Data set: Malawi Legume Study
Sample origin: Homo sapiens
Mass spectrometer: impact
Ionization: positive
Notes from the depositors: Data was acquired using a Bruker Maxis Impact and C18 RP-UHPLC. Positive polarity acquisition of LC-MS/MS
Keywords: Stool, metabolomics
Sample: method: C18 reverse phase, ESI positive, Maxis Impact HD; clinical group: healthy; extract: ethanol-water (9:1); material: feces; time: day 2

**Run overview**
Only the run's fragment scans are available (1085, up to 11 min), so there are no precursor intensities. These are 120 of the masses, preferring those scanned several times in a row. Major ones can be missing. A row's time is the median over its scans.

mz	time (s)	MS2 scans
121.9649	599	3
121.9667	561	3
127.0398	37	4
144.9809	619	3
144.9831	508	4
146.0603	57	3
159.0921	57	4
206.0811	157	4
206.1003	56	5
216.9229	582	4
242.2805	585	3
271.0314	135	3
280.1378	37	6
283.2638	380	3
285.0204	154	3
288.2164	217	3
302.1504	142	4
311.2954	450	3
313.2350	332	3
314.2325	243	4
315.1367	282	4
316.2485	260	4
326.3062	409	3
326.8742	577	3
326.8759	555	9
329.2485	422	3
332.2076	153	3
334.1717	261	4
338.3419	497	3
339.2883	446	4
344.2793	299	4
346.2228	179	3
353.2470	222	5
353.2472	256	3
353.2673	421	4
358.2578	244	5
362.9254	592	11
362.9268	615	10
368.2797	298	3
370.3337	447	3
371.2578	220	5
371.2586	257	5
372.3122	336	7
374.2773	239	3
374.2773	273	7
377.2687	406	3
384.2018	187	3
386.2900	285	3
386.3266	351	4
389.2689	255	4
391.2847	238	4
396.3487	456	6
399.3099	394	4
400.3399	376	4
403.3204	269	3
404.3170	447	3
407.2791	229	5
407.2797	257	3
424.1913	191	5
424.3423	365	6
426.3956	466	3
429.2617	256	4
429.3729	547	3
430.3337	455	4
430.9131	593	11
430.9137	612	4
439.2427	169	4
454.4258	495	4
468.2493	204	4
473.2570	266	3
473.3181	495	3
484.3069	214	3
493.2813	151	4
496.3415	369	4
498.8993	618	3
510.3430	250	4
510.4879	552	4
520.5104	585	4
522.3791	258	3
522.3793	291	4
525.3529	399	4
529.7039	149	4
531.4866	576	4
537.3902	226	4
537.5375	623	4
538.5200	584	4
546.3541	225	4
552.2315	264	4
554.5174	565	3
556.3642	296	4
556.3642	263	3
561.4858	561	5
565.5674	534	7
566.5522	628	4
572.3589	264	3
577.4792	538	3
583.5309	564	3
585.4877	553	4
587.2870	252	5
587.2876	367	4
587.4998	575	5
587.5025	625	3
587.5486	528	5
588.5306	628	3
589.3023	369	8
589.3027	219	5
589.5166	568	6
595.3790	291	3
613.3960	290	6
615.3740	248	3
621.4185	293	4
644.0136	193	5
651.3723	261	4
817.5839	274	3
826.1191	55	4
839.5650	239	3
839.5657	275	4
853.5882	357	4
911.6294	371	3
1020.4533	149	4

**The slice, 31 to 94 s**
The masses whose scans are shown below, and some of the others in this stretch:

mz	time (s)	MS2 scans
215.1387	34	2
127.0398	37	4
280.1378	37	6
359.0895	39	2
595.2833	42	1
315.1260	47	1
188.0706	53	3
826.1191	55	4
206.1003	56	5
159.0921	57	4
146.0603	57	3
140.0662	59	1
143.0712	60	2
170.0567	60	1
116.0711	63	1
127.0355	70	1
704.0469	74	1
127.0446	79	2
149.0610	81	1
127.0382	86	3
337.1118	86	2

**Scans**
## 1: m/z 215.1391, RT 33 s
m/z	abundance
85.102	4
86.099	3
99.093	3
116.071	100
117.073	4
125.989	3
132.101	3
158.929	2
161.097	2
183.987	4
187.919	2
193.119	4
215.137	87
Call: Fragments with one fitting formula: 116.071 C5H10NO2+. Formula candidates: C10H19N2O3+ 0.38. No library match.

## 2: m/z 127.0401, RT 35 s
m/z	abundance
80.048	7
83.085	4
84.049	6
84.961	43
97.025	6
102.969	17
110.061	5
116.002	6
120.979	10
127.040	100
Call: Reads as inorganic or metal-containing ion. A better scan would help confirm this. Estimated probability 0.71.

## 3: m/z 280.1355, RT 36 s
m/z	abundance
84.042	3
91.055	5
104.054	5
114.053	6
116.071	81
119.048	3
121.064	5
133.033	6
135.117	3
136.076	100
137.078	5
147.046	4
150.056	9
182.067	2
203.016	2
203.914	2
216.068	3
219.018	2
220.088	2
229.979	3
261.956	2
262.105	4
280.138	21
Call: Fragments with one fitting formula: 116.071 C5H10NO2+. Formula candidates: C15H22NO2S+ 0.11. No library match.

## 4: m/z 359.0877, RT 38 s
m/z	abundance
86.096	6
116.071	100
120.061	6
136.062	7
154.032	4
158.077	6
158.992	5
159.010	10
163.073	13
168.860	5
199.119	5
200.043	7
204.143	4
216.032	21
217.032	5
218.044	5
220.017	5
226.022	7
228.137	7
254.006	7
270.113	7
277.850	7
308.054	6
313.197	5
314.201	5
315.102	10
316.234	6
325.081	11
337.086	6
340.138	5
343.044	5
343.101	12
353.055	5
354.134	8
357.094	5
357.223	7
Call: Fragments with one fitting formula: 116.071 C5H10NO2+, 86.096 C5H12N+. No formula scored well. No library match.

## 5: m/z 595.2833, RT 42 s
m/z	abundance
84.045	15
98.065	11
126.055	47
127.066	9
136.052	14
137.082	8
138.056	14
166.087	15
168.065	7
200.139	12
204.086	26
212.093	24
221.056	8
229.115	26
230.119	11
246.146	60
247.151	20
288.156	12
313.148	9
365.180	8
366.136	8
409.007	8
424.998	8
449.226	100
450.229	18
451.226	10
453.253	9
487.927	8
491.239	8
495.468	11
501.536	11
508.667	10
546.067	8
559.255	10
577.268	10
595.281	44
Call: Mass differences fit C6H10O4 to 449.226. Fragments with one fitting formula: 138.056 C7H8NO2+, 84.045 C4H6NO+. No formula scored well. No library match.

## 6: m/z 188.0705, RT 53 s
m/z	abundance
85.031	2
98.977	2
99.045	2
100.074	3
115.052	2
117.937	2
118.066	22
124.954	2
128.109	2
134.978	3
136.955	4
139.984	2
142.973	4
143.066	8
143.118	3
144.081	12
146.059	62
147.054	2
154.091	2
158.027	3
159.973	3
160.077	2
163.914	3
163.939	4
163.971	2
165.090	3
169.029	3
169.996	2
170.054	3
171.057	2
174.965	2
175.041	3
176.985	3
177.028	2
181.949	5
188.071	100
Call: Ion formula C11H10NO2+; adduct and structure open.

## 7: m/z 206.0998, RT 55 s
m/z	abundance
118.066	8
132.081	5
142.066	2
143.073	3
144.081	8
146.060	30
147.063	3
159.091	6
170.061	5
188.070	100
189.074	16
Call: Fragments with one fitting formula: 144.081 C10H10N+, 132.081 C9H10N+, 118.066 C8H8N+. No formula scored well. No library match.

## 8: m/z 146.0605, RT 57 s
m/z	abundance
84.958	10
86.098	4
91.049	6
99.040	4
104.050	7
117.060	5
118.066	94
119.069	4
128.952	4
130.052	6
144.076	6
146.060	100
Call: Ion formula C9H8NO+; adduct and structure open. A better scan would help confirm this. Estimated probability 0.93.
Peaks:
  m/z 104.050 C7H6N+ (C2H2O lost)
  m/z 118.066 C8H8N+ (CO lost)
  m/z 146.060 C9H8NO+ precursor

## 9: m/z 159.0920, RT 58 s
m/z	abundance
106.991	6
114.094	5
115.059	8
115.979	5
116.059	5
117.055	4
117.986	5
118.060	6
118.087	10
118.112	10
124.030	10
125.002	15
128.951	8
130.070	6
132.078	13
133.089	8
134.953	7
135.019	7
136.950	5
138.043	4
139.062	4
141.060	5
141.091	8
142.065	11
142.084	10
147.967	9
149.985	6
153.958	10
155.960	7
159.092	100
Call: Ion formula probably C10H11N2+.

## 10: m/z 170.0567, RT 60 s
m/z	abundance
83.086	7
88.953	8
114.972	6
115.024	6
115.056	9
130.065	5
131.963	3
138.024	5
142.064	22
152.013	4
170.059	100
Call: Ion formula probably C9H9NNaO+. This ion alone may not settle the call.

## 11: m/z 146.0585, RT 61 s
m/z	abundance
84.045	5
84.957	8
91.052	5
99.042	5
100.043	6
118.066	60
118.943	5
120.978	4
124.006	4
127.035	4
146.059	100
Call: Fragments with one fitting formula: 84.045 C4H6NO+. No formula scored well. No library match.

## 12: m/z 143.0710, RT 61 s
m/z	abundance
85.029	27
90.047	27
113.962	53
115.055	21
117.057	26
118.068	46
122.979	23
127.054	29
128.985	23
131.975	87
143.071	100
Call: Fragments with one fitting formula: 127.054 C10H7+, 85.029 C4H5O2+. No formula scored well. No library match.

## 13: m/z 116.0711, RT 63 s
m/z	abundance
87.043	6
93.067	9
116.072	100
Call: Ion formula C5H10NO2+; adduct and structure open. Possibly formed in the source.

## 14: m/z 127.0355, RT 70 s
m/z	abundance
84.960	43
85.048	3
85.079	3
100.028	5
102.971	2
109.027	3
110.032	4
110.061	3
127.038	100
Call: Reads as inorganic or metal-containing ion. A better scan would help confirm this. Estimated probability 0.68.

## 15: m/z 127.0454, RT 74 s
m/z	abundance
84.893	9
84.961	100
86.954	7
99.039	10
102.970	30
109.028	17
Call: Reads as inorganic or metal-containing ion. A better scan would help confirm this. Estimated probability 0.53.

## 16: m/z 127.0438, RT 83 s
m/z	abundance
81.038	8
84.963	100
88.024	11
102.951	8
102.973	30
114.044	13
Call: Reads as inorganic or metal-containing ion. A better scan would help confirm this. Estimated probability 0.65.

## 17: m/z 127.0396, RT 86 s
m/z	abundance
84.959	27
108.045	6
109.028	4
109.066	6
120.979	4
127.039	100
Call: Ion formula C6H7O3+; adduct and structure open. A better scan would help confirm this.

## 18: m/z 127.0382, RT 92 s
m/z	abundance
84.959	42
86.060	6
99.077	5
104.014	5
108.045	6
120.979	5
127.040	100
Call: Ion formula probably C6H7O3+. A better scan would help confirm this.

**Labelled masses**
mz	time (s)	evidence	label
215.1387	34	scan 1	not assigned
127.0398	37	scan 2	probably an inorganic or metal-containing ion
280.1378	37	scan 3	not assigned
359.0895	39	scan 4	not assigned
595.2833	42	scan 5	not assigned
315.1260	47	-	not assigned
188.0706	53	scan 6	probably C11H10NO2+
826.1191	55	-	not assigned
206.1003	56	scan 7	not assigned
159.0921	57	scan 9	tentatively C10H11N2+
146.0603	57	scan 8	probably C9H8NO+
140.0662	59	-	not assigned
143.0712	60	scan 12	not assigned
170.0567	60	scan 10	tentatively C9H9NNaO+
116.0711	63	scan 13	probably C5H10NO2+
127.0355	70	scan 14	probably an inorganic or metal-containing ion
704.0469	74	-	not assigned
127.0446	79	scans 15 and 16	probably an inorganic or metal-containing ion
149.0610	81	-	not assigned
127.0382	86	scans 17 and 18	probably C6H7O3+
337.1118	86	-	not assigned